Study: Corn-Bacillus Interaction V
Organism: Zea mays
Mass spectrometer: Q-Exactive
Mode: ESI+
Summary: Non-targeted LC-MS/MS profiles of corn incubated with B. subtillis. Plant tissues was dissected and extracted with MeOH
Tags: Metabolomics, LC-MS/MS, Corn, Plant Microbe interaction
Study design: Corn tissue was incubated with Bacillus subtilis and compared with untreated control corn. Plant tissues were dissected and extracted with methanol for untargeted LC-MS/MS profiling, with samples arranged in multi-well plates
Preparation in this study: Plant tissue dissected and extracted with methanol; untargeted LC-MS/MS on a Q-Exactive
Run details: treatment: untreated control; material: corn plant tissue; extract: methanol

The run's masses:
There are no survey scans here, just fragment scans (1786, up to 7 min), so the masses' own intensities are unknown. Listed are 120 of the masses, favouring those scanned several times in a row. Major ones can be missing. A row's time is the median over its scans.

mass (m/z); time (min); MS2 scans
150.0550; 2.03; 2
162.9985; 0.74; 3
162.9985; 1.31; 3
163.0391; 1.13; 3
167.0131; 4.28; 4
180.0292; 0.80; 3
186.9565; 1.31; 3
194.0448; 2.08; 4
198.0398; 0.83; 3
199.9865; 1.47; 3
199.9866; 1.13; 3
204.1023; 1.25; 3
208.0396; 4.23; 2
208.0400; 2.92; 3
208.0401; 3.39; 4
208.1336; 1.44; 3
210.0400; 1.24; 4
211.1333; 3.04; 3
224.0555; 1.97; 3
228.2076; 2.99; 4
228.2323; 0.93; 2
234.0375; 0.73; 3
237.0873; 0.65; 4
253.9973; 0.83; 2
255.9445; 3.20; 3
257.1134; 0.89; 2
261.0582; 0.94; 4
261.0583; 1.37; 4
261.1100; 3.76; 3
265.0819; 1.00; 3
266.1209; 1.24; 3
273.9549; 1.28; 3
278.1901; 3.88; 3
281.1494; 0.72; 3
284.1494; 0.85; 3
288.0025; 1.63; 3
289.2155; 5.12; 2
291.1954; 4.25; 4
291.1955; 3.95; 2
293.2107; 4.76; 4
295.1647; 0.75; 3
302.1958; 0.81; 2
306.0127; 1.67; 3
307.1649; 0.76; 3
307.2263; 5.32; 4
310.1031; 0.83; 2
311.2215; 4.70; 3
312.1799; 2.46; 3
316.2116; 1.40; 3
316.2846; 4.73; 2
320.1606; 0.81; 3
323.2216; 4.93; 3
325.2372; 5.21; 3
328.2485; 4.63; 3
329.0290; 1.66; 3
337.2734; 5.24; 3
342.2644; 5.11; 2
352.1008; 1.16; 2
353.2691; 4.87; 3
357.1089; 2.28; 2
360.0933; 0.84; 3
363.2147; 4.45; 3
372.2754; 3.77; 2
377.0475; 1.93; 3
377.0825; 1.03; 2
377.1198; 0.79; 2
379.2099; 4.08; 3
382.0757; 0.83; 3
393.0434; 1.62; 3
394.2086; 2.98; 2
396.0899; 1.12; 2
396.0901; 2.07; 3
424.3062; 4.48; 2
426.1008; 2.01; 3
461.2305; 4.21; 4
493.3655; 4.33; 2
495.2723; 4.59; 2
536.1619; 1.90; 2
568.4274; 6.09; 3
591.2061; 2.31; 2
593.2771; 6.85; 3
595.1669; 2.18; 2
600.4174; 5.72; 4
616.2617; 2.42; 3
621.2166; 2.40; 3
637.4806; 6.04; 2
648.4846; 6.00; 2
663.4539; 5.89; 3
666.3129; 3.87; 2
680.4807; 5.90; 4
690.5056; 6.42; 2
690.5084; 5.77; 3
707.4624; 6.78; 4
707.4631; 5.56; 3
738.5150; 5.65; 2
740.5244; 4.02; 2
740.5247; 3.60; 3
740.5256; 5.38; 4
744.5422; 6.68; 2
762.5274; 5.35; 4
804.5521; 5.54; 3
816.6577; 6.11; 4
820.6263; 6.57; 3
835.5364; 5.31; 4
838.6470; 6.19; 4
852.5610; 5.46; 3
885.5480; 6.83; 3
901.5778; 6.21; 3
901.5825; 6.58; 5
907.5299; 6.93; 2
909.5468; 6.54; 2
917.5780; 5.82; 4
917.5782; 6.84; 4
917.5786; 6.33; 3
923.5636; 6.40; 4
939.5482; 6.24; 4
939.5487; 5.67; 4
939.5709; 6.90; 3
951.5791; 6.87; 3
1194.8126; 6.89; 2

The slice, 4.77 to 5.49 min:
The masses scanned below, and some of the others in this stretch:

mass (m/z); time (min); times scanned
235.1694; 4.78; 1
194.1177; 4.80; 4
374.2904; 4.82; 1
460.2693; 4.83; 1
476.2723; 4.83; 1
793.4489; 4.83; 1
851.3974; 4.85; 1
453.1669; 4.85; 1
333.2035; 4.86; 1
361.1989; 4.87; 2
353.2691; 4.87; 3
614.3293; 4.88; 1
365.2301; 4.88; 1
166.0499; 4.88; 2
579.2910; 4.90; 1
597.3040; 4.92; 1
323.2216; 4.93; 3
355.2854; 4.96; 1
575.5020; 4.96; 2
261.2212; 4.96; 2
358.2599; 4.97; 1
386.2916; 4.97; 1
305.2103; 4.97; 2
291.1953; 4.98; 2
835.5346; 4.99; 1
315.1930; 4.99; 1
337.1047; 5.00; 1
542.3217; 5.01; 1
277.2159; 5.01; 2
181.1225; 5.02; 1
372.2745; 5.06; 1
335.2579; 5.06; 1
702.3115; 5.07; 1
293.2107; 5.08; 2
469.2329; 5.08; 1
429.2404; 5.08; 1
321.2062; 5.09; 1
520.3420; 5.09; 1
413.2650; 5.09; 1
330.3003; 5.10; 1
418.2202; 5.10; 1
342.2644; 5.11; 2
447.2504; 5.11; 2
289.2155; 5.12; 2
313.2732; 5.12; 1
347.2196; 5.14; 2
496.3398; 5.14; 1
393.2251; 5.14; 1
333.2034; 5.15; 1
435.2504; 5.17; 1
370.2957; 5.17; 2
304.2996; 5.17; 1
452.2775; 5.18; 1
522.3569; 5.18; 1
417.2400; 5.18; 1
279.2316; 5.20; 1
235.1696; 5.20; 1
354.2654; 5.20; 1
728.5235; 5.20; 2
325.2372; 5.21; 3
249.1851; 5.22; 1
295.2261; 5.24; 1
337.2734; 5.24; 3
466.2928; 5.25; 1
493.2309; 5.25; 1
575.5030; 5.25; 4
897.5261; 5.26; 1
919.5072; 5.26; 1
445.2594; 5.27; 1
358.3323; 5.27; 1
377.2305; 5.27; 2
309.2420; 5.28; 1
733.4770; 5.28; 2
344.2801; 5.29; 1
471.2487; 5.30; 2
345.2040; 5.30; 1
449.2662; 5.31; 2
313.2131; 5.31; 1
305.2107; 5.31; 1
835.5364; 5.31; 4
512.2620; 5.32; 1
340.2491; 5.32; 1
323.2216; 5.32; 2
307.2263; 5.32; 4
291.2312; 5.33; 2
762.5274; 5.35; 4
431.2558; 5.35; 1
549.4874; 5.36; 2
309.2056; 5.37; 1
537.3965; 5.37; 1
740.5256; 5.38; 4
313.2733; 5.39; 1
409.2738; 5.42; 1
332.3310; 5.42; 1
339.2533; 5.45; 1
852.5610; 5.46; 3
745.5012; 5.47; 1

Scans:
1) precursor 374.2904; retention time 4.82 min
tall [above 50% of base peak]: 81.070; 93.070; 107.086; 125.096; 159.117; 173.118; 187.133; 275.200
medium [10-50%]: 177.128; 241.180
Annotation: C20H40NO5+; most likely C20H36O5 as [M+NH4]+. No structure assigned. (p = 0.82).
Assigned peaks: m/z 275.200 C18H27O2+; m/z 241.180 C14H25O3+; m/z 187.133 C10H19O3+; m/z 177.128 C12H17O+; m/z 173.118 C9H17O3+; m/z 159.117 C12H15+; m/z 125.096 C8H13O+; m/z 107.086 C8H11+; m/z 93.070 C7H9+; m/z 81.070 C6H9+

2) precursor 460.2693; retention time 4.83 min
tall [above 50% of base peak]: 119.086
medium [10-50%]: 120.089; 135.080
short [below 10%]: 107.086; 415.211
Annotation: Tentative composition C26H38NO6+. A better scan would help confirm this. (p = 0.80).
Assigned peaks: m/z 415.211 C24H31O6+; m/z 135.080 C9H11O+; m/z 119.086 C9H11+; m/z 107.086 C8H11+

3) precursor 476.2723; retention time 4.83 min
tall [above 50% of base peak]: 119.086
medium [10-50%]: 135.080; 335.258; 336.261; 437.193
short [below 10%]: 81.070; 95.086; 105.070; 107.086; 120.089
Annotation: Fragments with one fitting formula: 119.086 C9H11+, 107.086 C8H11+, 105.070 C8H9+, 95.086 C7H11+, 81.070 C6H9+. No formula scored well. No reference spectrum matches.

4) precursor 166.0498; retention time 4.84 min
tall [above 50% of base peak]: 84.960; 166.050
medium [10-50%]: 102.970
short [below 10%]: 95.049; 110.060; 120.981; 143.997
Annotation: Probably not a sample metabolite as such: calcium adduct ion, CaC2H12N3O3+. (p = 0.59)

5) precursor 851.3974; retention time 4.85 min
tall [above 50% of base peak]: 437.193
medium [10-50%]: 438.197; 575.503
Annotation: Tentative composition C48H60NaO12+. (p = 0.73)

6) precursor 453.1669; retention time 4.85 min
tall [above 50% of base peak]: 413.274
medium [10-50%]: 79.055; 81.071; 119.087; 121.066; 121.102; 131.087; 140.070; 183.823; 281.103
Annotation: Fragments with one fitting formula: 121.102 C9H13+, 81.071 C6H9+, 79.055 C6H7+. No formula scored well. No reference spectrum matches.

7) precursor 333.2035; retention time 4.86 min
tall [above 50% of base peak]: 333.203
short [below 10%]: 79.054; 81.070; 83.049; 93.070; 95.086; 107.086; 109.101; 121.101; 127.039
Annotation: Tentative composition C18H30NaO4+. (p = 0.56).
Assigned peaks: m/z 333.203 precursor; m/z 127.039 C6H7O3+; m/z 121.101 C9H13+; m/z 109.101 C8H13+; m/z 107.086 C8H11+; m/z 95.086 C7H11+; m/z 93.070 C7H9+; m/z 83.049 C5H7O+; m/z 81.070 C6H9+; m/z 79.054 C6H7+

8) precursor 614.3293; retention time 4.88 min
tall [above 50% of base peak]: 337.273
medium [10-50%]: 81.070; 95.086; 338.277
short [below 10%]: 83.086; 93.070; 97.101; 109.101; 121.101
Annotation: A weak lead: LPI 18:2, C27H49O12P, [M+NH4]+. (p = 0.59).
Assigned peaks: m/z 337.273 C21H37O3+; m/z 121.101 C9H13+; m/z 109.101 C8H13+; m/z 97.101 C7H13+; m/z 95.086 C7H11+; m/z 93.070 C7H9+; m/z 83.086 C6H11+; m/z 81.070 C6H9+

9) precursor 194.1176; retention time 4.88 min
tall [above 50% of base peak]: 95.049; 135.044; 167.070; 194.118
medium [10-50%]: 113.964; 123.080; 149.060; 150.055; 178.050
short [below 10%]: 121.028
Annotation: C11H16NO2+; most likely C11H15NO2 as [M+H]+. No structure assigned. (p = 0.76).
Assigned peaks: m/z 194.118 precursor; m/z 150.055 C8H8NO2+; m/z 149.060 C9H9O2+; m/z 135.044 C8H7O2+; m/z 123.080 C8H11O+; m/z 121.028 C7H5O2+; m/z 95.049 C6H7O+

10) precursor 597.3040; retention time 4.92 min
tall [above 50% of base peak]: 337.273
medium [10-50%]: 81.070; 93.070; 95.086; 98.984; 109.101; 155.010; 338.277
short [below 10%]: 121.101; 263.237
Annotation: Elutes with scan 8, and together they fit one molecule, C27H49O12P, as [M+NH4]+ there and [M+H]+ here. A weak lead: LPI 18:2, C27H49O12P, [M+H]+. (p = 0.65).
Assigned peaks: m/z 337.273 C21H37O3+; m/z 263.237 C18H31O+; m/z 155.010 C3H8O5P+; m/z 121.101 C9H13+; m/z 109.101 C8H13+; m/z 98.984 H4O4P+; m/z 95.086 C7H11+; m/z 93.070 C7H9+; m/z 81.070 C6H9+

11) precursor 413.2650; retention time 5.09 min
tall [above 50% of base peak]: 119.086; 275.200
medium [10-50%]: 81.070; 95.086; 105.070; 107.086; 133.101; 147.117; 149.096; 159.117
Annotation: Fragments with one fitting formula: 159.117 C12H15+, 147.117 C11H15+, 133.101 C10H13+, 119.086 C9H11+, 107.086 C8H11+, 105.070 C8H9+, 95.086 C7H11+, 81.070 C6H9+. Tentative formulas, best first: C21H37N2O6+, score 0.36. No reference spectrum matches.

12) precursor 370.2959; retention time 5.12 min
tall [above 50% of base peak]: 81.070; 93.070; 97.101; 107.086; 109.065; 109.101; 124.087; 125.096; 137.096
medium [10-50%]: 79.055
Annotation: C21H40NO4+; most likely C21H36O4 as [M+NH4]+. No structure assigned. (p = 0.78).
Assigned peaks: m/z 137.096 C9H13O+; m/z 125.096 C8H13O+; m/z 109.101 C8H13+; m/z 109.065 C7H9O+; m/z 107.086 C8H11+; m/z 97.101 C7H13+; m/z 93.070 C7H9+; m/z 81.070 C6H9+; m/z 79.055 C6H7+

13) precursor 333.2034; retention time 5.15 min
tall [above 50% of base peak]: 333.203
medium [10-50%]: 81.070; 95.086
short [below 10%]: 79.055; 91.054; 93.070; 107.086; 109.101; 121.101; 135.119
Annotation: Tentative composition C18H30NaO4+. (p = 0.56).
Assigned peaks: m/z 333.203 precursor; m/z 121.101 C9H13+; m/z 109.101 C8H13+; m/z 107.086 C8H11+; m/z 95.086 C7H11+; m/z 93.070 C7H9+; m/z 91.054 C7H7+; m/z 81.070 C6H9+; m/z 79.055 C6H7+

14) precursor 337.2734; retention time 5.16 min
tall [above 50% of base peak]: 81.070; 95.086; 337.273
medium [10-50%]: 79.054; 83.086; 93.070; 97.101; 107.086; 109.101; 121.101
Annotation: A weak lead: MG 18:2, C21H38O4, [M+H-H2O]+. (p = 0.58).
Assigned peaks: m/z 337.273 precursor; m/z 121.101 C9H13+; m/z 109.101 C8H13+; m/z 107.086 C8H11+; m/z 97.101 C7H13+; m/z 95.086 C7H11+; m/z 93.070 C7H9+; m/z 83.086 C6H11+; m/z 81.070 C6H9+; m/z 79.054 C6H7+

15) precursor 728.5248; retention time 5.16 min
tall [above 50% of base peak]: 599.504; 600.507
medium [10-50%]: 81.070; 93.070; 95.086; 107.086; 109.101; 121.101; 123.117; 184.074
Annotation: Likely CCCCCC=CCC=CCCCCCCCC(=O)OCC(COP(=O)(O)OC)OC(=O)CCCCCCCC=CCC=CCCCCC or a close isomer (C40H71O8P, [M+NH4]+). (p = 0.72).
Assigned peaks: m/z 599.504 C39H67O4+; m/z 184.074 C5H15NO4P+; m/z 123.117 C9H15+; m/z 121.101 C9H13+; m/z 109.101 C8H13+; m/z 107.086 C8H11+; m/z 95.086 C7H11+; m/z 93.070 C7H9+; m/z 81.070 C6H9+

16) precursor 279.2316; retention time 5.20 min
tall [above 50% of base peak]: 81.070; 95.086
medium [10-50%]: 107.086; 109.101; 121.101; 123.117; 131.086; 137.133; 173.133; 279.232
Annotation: C18H30O2, seen as [M+H]+: FA 18:3. The chain is known only by its carbons and double bonds.
Assigned peaks: m/z 279.232 precursor; m/z 137.133 C10H17+; m/z 131.086 C10H11+; m/z 123.117 C9H15+; m/z 121.101 C9H13+; m/z 109.101 C8H13+; m/z 107.086 C8H11+; m/z 95.086 C7H11+; m/z 81.070 C6H9+

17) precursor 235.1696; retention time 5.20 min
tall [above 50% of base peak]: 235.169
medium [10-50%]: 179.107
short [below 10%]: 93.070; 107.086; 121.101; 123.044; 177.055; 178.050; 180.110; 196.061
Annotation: The ion is C15H23O2+. (p = 1.00).
Assigned peaks: m/z 235.169 precursor; m/z 179.107 C11H15O2+; m/z 123.044 C7H7O2+; m/z 121.101 C9H13+; m/z 107.086 C8H11+; m/z 93.070 C7H9+

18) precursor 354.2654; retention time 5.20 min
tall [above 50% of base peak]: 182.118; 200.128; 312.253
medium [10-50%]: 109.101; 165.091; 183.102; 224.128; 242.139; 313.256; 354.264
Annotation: The ion is C20H36NO4+. (p = 1.00).
Assigned peaks: m/z 354.264 precursor; m/z 312.253 C18H34NO3+; m/z 242.139 C12H20NO4+; m/z 224.128 C12H18NO3+; m/z 200.128 C10H18NO3+; m/z 183.102 C10H15O3+; m/z 182.118 C10H16NO2+; m/z 165.091 C10H13O2+; m/z 109.101 C8H13+

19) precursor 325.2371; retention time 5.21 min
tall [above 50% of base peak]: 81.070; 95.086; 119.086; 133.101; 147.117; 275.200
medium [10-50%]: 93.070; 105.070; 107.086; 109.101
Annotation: The ion is C19H33O4+. (p = 1.00).
Assigned peaks: m/z 275.200 C18H27O2+; m/z 147.117 C11H15+; m/z 133.101 C10H13+; m/z 119.086 C9H11+; m/z 109.101 C8H13+; m/z 107.086 C8H11+; m/z 105.070 C8H9+; m/z 95.086 C7H11+; m/z 93.070 C7H9+; m/z 81.070 C6H9+

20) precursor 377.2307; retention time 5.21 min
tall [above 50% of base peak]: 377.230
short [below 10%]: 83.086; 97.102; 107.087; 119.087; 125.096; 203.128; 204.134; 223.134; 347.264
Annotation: C20H34NaO5+; most likely C20H34O5 as [M+Na]+. No structure assigned. (p = 0.86).
Chance of each structure for C20H34O5 [M+Na]+: Prostaglandin H1, CCCCCC(O)C=CC1C2CC(OO2)C1CCCCCCC(=O)O: 0.10; other: 0.90
Assigned peaks: m/z 377.230 precursor; m/z 223.134 C13H19O3+; m/z 203.128 C10H19O4+; m/z 125.096 C8H13O+; m/z 107.087 C8H11+; m/z 83.086 C6H11+

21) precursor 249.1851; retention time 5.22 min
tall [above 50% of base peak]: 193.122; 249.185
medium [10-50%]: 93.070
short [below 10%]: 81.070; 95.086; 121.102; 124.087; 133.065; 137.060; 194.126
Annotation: C16H25O2+; most likely C16H24O2 as [M+H]+. No structure assigned. (p = 0.92).
Assigned peaks: m/z 249.185 precursor; m/z 193.122 C12H17O2+; m/z 137.060 C8H9O2+; m/z 133.065 C9H9O+; m/z 121.102 C9H13+; m/z 95.086 C7H11+; m/z 93.070 C7H9+; m/z 81.070 C6H9+

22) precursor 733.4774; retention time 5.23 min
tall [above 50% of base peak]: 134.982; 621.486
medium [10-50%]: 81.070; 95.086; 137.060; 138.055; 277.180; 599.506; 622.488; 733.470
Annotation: [M+Na]+ of C40H71O8P; a weak lead is CCCCCC=CCC=CCCCCCCCC(=O)OCC(COP(=O)(O)OC)OC(=O)CCCCCCCC=CCC=CCCCCC or something close to it. A better scan would help confirm this. (p = 0.58).
Assigned peaks: m/z 733.470 precursor; m/z 599.506 C39H67O4+; m/z 277.180 C17H25O3+; m/z 137.060 C8H9O2+; m/z 134.982 CH5NaO4P+; m/z 95.086 C7H11+; m/z 81.070 C6H9+

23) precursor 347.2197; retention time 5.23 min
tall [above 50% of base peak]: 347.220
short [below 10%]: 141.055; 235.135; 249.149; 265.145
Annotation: Tentative composition C19H32NaO4+. A better scan would help confirm this. (p = 0.79).
Assigned peaks: m/z 347.220 precursor; m/z 249.149 C15H21O3+; m/z 141.055 C7H9O3+

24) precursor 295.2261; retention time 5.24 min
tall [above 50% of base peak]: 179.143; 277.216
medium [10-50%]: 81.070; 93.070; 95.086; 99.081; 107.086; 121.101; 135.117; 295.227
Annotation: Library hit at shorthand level: FA 18:3;O | C18H30O3 | [M+H]+. The places of the oxygens and of any double bond are not determined.
Assigned peaks: m/z 295.227 precursor; m/z 277.216 C18H29O2+; m/z 179.143 C12H19O+; m/z 135.117 C10H15+; m/z 121.101 C9H13+; m/z 107.086 C8H11+; m/z 99.081 C6H11O+; m/z 95.086 C7H11+; m/z 93.070 C7H9+; m/z 81.070 C6H9+

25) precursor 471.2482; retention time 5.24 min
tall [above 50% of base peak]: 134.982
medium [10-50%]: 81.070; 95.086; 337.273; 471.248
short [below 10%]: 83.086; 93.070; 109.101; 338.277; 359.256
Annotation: C22H41NaO7P+; most likely C22H41O7P as [M+Na]+. No structure assigned. (p = 0.94). Class: Glycerophospholipids.
Chance of each structure for C22H41O7P [M+Na]+: CCCCCC=CCC=CCCCCCCCC(=O)OCC(O)COP(=O)(O)OC: 0.43; CCCCCC=CCC=CCCCCCCCC(=O)OC(CO)COP(=O)(O)OC (in silico): 0.06; other: 0.51
Assigned peaks: m/z 471.248 precursor; m/z 359.256 C21H36NaO3+; m/z 134.982 CH5NaO4P+; m/z 109.101 C8H13+; m/z 95.086 C7H11+; m/z 93.070 C7H9+; m/z 83.086 C6H11+; m/z 81.070 C6H9+

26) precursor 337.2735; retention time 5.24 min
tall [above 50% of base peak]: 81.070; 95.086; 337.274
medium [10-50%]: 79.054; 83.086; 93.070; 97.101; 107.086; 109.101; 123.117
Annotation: A weak lead: MG 18:2, C21H38O4, [M+H-H2O]+. (p = 0.58).
Assigned peaks: m/z 337.274 precursor; m/z 123.117 C9H15+; m/z 109.101 C8H13+; m/z 107.086 C8H11+; m/z 97.101 C7H13+; m/z 95.086 C7H11+; m/z 93.070 C7H9+; m/z 83.086 C6H11+; m/z 81.070 C6H9+; m/z 79.054 C6H7+

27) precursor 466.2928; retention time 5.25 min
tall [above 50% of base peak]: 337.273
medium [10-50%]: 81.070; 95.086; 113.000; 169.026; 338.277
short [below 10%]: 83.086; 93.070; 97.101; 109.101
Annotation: Appears at about the same time as scan 25, and the two masses fit one molecule, C22H41O7P, as [M+Na]+ there and [M+NH4]+ here. [M+NH4]+ of C22H41O7P; a weak lead is CCCCCC=CCC=CCCCCCCCC(=O)OCC(O)COP(=O)(O)OC or something close to it. (p = 0.52). Class: Glycerophospholipids.
Assigned peaks: m/z 337.273 C21H37O3+; m/z 169.026 C4H10O5P+; m/z 113.000 CH6O4P+; m/z 109.101 C8H13+; m/z 97.101 C7H13+; m/z 95.086 C7H11+; m/z 93.070 C7H9+; m/z 83.086 C6H11+; m/z 81.070 C6H9+

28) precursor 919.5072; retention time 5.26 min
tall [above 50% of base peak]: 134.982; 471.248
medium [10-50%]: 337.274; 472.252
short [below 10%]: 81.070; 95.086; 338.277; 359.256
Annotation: Appears at about the same time as scan 27, and together they fit one molecule, C22H41O7P, as [M+NH4]+ there and [2M+Na]+ here. So this ion is probably C44H82NaO14P2+.
Assigned peaks: m/z 134.982 CH5NaO4P+; m/z 95.086 C7H11+; m/z 81.070 C6H9+

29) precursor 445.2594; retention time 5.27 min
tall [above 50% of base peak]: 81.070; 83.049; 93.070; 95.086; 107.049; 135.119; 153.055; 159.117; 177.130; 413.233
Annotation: The ion is C26H37O6+. (p = 0.94).
Assigned peaks: m/z 413.233 C25H33O5+; m/z 159.117 C12H15+; m/z 153.055 C8H9O3+; m/z 107.049 C7H7O+; m/z 95.086 C7H11+; m/z 93.070 C7H9+; m/z 83.049 C5H7O+; m/z 81.070 C6H9+

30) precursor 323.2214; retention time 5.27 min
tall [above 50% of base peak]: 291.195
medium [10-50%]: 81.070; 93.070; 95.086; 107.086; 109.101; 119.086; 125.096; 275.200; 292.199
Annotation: The ion is C19H31O4+. (p = 1.00).
Assigned peaks: m/z 291.195 C18H27O3+; m/z 275.200 C18H27O2+; m/z 125.096 C8H13O+; m/z 119.086 C9H11+; m/z 109.101 C8H13+; m/z 107.086 C8H11+; m/z 95.086 C7H11+; m/z 93.070 C7H9+; m/z 81.070 C6H9+

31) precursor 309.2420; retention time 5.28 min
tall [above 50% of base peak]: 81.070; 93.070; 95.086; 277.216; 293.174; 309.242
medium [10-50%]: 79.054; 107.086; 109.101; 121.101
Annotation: The ion is C19H33O3+. (p = 1.00).
Assigned peaks: m/z 309.242 precursor; m/z 277.216 C18H29O2+; m/z 121.101 C9H13+; m/z 109.101 C8H13+; m/z 107.086 C8H11+; m/z 95.086 C7H11+; m/z 93.070 C7H9+; m/z 81.070 C6H9+; m/z 79.054 C6H7+

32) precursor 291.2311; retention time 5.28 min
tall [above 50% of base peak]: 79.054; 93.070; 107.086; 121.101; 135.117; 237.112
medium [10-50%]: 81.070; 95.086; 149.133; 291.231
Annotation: The ion is C19H31O2+. (p = 1.00).
Assigned peaks: m/z 291.231 precursor; m/z 149.133 C11H17+; m/z 135.117 C10H15+; m/z 121.101 C9H13+; m/z 107.086 C8H11+; m/z 95.086 C7H11+; m/z 93.070 C7H9+; m/z 81.070 C6H9+; m/z 79.054 C6H7+

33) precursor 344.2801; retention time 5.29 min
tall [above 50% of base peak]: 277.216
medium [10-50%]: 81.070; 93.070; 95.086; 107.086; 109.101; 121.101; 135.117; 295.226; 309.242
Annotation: C19H38NO4+; most likely C19H34O4 as [M+NH4]+. No structure assigned. (p = 0.97).
Assigned peaks: m/z 309.242 C19H33O3+; m/z 295.226 C18H31O3+; m/z 277.216 C18H29O2+; m/z 135.117 C10H15+; m/z 121.101 C9H13+; m/z 109.101 C8H13+; m/z 107.086 C8H11+; m/z 95.086 C7H11+; m/z 93.070 C7H9+; m/z 81.070 C6H9+

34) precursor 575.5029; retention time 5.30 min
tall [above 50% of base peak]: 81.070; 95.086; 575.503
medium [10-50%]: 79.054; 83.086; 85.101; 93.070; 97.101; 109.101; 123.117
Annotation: Tentative composition C37H67O4+. This spectrum alone may not be enough to confirm it. (p = 0.61).
Assigned peaks: m/z 575.503 precursor; m/z 123.117 C9H15+; m/z 109.101 C8H13+; m/z 97.101 C7H13+; m/z 95.086 C7H11+; m/z 93.070 C7H9+; m/z 85.101 C6H13+; m/z 83.086 C6H11+; m/z 81.070 C6H9+; m/z 79.054 C6H7+

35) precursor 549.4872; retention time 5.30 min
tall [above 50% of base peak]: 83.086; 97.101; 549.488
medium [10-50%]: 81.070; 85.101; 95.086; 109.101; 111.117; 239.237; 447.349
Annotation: The ion is best explained as C35H65O4+.
Assigned peaks: m/z 549.488 precursor; m/z 239.237 C16H31O+; m/z 111.117 C8H15+; m/z 109.101 C8H13+; m/z 97.101 C7H13+; m/z 95.086 C7H11+; m/z 85.101 C6H13+; m/z 83.086 C6H11+; m/z 81.070 C6H9+

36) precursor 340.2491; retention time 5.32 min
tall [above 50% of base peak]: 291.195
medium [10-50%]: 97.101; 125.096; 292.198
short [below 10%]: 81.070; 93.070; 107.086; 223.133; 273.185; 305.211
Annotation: A weak lead: FA 18:4;O2 methyl ester, C19H30O4, [M+NH4]+. (p = 0.56).
Assigned peaks: m/z 305.211 C19H29O3+; m/z 291.195 C18H27O3+; m/z 273.185 C18H25O2+; m/z 223.133 C13H19O3+; m/z 125.096 C8H13O+; m/z 107.086 C8H11+; m/z 97.101 C7H13+; m/z 93.070 C7H9+; m/z 81.070 C6H9+

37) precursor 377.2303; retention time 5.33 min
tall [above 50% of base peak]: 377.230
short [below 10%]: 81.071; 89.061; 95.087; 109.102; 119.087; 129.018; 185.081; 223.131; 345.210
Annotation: C20H34NaO5+; most likely C20H34O5 as [M+Na]+. No structure assigned. (p = 0.91).
Assigned peaks: m/z 377.230 precursor; m/z 223.131 C11H20NaO3+; m/z 185.081 C9H13O4+; m/z 129.018 C5H5O4+; m/z 109.102 C8H13+; m/z 95.087 C7H11+; m/z 81.071 C6H9+

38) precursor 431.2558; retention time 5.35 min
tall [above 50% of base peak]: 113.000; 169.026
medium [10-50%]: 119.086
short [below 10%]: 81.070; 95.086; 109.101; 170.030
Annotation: The ion is C22H40O6P+. Another ion of the same compound would help confirm this. (p = 0.97).
Assigned peaks: m/z 169.026 C4H10O5P+; m/z 119.086 C9H11+; m/z 113.000 CH6O4P+; m/z 109.101 C8H13+; m/z 95.086 C7H11+; m/z 81.070 C6H9+

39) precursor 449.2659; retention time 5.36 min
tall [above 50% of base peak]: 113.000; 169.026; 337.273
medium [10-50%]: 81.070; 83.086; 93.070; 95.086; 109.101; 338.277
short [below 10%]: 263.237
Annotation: Comes out with scan 27, and together they fit one molecule, C22H41O7P, as [M+NH4]+ there and [M+H]+ here. That would make the ion C22H42O7P+.
Chance of each structure for C22H41O7P [M+H]+: CCCCCC=CCC=CCCCCCCCC(=O)OCC(O)COP(=O)(O)OC: 0.44; CCCCCC=CCC=CCCCCCCCC(=O)OC(CO)COP(=O)(O)OC (in silico): 0.05; other: 0.51
Assigned peaks: m/z 337.273 C21H37O3+; m/z 263.237 C18H31O+; m/z 169.026 C4H10O5P+; m/z 113.000 CH6O4P+; m/z 109.101 C8H13+; m/z 95.086 C7H11+; m/z 93.070 C7H9+; m/z 83.086 C6H11+; m/z 81.070 C6H9+

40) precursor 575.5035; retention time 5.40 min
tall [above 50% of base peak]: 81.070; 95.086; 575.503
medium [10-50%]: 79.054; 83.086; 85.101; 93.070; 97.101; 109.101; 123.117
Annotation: Tentative composition C37H67O4+. This spectrum alone may not be enough to confirm it. (p = 0.55).
Assigned peaks: m/z 575.503 precursor; m/z 123.117 C9H15+; m/z 109.101 C8H13+; m/z 97.101 C7H13+; m/z 95.086 C7H11+; m/z 93.070 C7H9+; m/z 85.101 C6H13+; m/z 83.086 C6H11+; m/z 81.070 C6H9+; m/z 79.054 C6H7+

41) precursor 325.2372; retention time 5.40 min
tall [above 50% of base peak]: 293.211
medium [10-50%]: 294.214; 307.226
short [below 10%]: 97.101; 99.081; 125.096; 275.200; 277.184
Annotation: A weak lead: FA 18:3;O2 methyl ester, C19H32O4, [M+H]+. (p = 0.66).
Assigned peaks: m/z 307.226 C19H31O3+; m/z 293.211 C18H29O3+; m/z 275.200 C18H27O2+; m/z 125.096 C8H13O+; m/z 99.081 C6H11O+; m/z 97.101 C7H13+

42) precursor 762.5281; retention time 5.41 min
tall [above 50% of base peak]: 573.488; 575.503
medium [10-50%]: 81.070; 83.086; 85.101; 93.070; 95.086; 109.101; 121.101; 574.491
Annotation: Tentative composition C38H78NNaO10P+. Another ion of the same compound would help confirm this. (p = 0.80).
Assigned peaks: m/z 121.101 C9H13+; m/z 109.101 C8H13+; m/z 95.086 C7H11+; m/z 93.070 C7H9+; m/z 85.101 C6H13+; m/z 83.086 C6H11+; m/z 81.070 C6H9+

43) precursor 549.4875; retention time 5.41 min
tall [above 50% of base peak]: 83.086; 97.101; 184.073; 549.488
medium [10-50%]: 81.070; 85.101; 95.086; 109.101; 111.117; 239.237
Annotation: Fragments with one fitting formula: 111.117 C8H15+, 109.101 C8H13+, 97.101 C7H13+, 95.086 C7H11+, 85.101 C6H13+, 83.086 C6H11+, 81.070 C6H9+. No formula scored well. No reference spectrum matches.

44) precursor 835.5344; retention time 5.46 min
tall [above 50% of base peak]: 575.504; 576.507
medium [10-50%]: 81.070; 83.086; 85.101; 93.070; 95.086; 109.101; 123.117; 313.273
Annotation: C43H80O13P+; most likely C43H79O13P as [M+H]+. No structure assigned. (p = 0.97).
Assigned peaks: m/z 575.504 C37H67O4+; m/z 313.273 C19H37O3+; m/z 123.117 C9H15+; m/z 109.101 C8H13+; m/z 95.086 C7H11+; m/z 93.070 C7H9+; m/z 85.101 C6H13+; m/z 83.086 C6H11+; m/z 81.070 C6H9+

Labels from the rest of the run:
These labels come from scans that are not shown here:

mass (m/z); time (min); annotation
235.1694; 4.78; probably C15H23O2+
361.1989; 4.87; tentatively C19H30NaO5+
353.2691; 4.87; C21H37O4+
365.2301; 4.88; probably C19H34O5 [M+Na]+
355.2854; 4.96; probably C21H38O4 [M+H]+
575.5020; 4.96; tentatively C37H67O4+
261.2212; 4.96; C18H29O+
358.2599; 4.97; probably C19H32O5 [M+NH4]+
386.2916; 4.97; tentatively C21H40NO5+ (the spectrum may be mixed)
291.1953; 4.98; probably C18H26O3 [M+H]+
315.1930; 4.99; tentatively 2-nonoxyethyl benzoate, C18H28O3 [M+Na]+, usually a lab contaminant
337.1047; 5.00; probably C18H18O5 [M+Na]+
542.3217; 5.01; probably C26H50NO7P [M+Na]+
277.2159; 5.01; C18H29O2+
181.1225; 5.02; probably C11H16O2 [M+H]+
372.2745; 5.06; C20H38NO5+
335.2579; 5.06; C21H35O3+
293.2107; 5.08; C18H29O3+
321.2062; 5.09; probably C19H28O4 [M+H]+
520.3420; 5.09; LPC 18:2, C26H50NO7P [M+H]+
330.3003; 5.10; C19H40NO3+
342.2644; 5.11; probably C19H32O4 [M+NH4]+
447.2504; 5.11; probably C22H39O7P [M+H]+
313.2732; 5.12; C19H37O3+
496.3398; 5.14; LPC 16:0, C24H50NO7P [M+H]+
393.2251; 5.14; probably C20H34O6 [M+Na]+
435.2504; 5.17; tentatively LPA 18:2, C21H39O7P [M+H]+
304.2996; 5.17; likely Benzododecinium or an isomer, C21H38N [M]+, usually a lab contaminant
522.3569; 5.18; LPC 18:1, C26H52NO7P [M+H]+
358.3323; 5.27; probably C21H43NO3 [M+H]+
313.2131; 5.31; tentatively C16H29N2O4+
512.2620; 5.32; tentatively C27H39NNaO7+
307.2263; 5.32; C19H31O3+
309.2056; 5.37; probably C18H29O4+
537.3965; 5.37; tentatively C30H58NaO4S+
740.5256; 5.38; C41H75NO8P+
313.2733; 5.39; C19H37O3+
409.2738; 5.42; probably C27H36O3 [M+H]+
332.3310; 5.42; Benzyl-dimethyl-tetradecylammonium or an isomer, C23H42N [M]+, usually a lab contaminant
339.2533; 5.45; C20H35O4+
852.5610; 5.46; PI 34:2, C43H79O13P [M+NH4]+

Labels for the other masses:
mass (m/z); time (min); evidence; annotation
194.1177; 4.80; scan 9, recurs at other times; probably C11H15NO2 [M+H]+ (perhaps background, or a peak's tail)
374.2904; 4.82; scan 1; probably C20H36O5 [M+NH4]+
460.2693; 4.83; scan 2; tentatively C26H38NO6+
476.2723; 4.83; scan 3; unassigned
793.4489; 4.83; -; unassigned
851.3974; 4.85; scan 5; tentatively C48H60NaO12+
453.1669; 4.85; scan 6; unassigned
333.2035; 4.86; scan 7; tentatively C18H30NaO4+
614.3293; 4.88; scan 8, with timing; probably [M+NH4]+ of the molecule that gives 597.3040 (tentatively LPI 18:2)
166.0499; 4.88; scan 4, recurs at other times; probably a calcium adduct ion (perhaps background, or a peak's tail)
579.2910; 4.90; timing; probably [M+H-H2O]+ of the molecule that gives 597.3040 (tentatively LPI 18:2)
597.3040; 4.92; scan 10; tentatively LPI 18:2, C27H49O12P [M+H]+
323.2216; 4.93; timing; probably [M+H-H2O]+ of the molecule that gives 358.2599 (C19H32O5)
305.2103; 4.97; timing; probably [M+H-2H2O]+ of the molecule that gives 358.2599 (C19H32O5)
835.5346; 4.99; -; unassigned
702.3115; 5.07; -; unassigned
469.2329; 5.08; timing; probably [M+Na]+ of the molecule that gives 447.2504 (C22H39O7P)
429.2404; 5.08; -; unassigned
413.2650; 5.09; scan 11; unassigned
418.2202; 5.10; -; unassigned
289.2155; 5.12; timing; probably [M+H-2H2O]+ of the molecule that gives 342.2644 (C19H32O4)
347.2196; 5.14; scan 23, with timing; probably [M+Na]+ of the molecule that gives 325.2372 (tentatively FA 18:3;O2 methyl ester)
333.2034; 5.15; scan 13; tentatively C18H30NaO4+
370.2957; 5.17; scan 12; probably C21H36O4 [M+NH4]+
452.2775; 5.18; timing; probably [M+NH4]+ of the molecule that gives 435.2504 (tentatively LPA 18:2)
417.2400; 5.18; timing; probably [M+H-H2O]+ of the molecule that gives 435.2504 (tentatively LPA 18:2)
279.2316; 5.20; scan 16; putatively FA 18:3, C18H30O2 [M+H]+
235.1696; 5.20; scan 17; C15H23O2+
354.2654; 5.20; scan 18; C20H36NO4+
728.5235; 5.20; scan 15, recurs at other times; likely CCCCCC=CCC=CCCCCCCCC(=O)OCC(COP(=O)(O)OC)OC(=O)CCCCCCCC=CCC=CCCCCC or an isomer, C40H71O8P [M+NH4]+ (perhaps background, or a peak's tail)
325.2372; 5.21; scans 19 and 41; tentatively FA 18:3;O2 methyl ester, C19H32O4 [M+H]+
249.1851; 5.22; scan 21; probably C16H24O2 [M+H]+
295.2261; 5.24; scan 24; putatively FA 18:3;O, C18H30O3 [M+H]+
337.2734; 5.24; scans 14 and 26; tentatively MG 18:2, C21H38O4 [M+H-H2O]+
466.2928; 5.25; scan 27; tentatively CCCCCC=CCC=CCCCCCCCC(=O)OCC(O)COP(=O)(O)OC or an isomer, C22H41O7P [M+NH4]+
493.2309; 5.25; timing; probably [M+2Na-H]+ of the molecule that gives 466.2928 (tentatively CCCCCC=CCC=CCCCCCCCC(=O)OCC(O)COP(=O)(O)OC or an isomer)
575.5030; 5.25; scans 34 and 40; tentatively C37H67O4+
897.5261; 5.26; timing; probably [2M+H]+ of the molecule that gives 466.2928 (tentatively CCCCCC=CCC=CCCCCCCCC(=O)OCC(O)COP(=O)(O)OC or an isomer)
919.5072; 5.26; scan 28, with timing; probably [2M+Na]+ of the molecule that gives 466.2928 (tentatively CCCCCC=CCC=CCCCCCCCC(=O)OCC(O)COP(=O)(O)OC or an isomer)
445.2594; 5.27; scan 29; C26H37O6+
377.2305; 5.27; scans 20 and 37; probably C20H34O5 [M+Na]+
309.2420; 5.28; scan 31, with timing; probably [M+H-H2O]+ of the molecule that gives 344.2801 (C19H34O4)
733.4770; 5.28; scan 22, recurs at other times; tentatively CCCCCC=CCC=CCCCCCCCC(=O)OCC(COP(=O)(O)OC)OC(=O)CCCCCCCC=CCC=CCCCCC or an isomer, C40H71O8P [M+Na]+ (perhaps background, or a peak's tail)
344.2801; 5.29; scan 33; probably C19H34O4 [M+NH4]+
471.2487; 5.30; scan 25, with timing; probably [M+Na]+ of the molecule that gives 466.2928 (tentatively CCCCCC=CCC=CCCCCCCCC(=O)OCC(O)COP(=O)(O)OC or an isomer)
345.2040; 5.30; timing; probably [M+Na]+ of the molecule that gives 340.2491 (tentatively FA 18:4;O2 methyl ester)
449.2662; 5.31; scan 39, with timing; probably [M+H]+ of the molecule that gives 466.2928 (tentatively CCCCCC=CCC=CCCCCCCCC(=O)OCC(O)COP(=O)(O)OC or an isomer)
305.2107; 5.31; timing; probably [M+H-H2O]+ of the molecule that gives 340.2491 (tentatively FA 18:4;O2 methyl ester)
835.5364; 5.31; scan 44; probably C43H79O13P [M+H]+
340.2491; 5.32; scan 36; tentatively FA 18:4;O2 methyl ester, C19H30O4 [M+NH4]+
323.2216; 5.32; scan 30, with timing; probably [M+H]+ of the molecule that gives 340.2491 (tentatively FA 18:4;O2 methyl ester)
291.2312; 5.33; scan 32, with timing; probably [M+H-2H2O]+ of the molecule that gives 344.2801 (C19H34O4)
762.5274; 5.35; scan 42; tentatively C38H78NNaO10P+
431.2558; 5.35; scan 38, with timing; probably C22H40O6P+, though it may just be [M+Na]+ of the molecule that gives 409.2738 (C27H36O3)
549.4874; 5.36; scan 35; C35H65O4+
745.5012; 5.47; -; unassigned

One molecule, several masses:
- At 4.92 min, 3 masses probably come from one molecule, tentatively LPI 18:2 (C27H49O12P): 597.3040 [M+H]+, 614.3293 [M+NH4]+ and 579.2910 [M+H-H2O]+.
- At 4.97 min, 3 masses probably come from one molecule, C19H32O5: 358.2599 [M+NH4]+, 323.2216 [M+H-H2O]+ and 305.2103 [M+H-2H2O]+.
- At 5.11 min, 2 masses probably come from one molecule, C19H32O4: 342.2644 [M+NH4]+ and 289.2155 [M+H-2H2O]+.
- At 5.11 min, 2 masses probably come from one molecule, C22H39O7P: 447.2504 [M+H]+ and 469.2329 [M+Na]+.
- At 5.17 min, 3 masses probably come from one molecule, tentatively LPA 18:2 (C21H39O7P): 435.2504 [M+H]+, 452.2775 [M+NH4]+ and 417.2400 [M+H-H2O]+.
- At 5.21 min, 2 masses probably come from one molecule, tentatively FA 18:3;O2 methyl ester (C19H32O4): 325.2372 [M+H]+ and 347.2196 [M+Na]+.
- At 5.25 min, 6 masses probably come from one molecule, tentatively CCCCCC=CCC=CCCCCCCCC(=O)OCC(O)COP(=O)(O)OC or an isomer (C22H41O7P): 466.2928 [M+NH4]+, 449.2662 [M+H]+, 471.2487 [M+Na]+, 493.2309 [M+2Na-H]+, 897.5261 [2M+H]+ and 919.5072 [2M+Na]+.
- At 5.29 min, 3 masses probably come from one molecule, C19H34O4: 344.2801 [M+NH4]+, 309.2420 [M+H-H2O]+ and 291.2312 [M+H-2H2O]+.
- At 5.32 min, 4 masses probably come from one molecule, tentatively FA 18:4;O2 methyl ester (C19H30O4): 340.2491 [M+NH4]+, 323.2216 [M+H]+, 345.2040 [M+Na]+ and 305.2107 [M+H-H2O]+.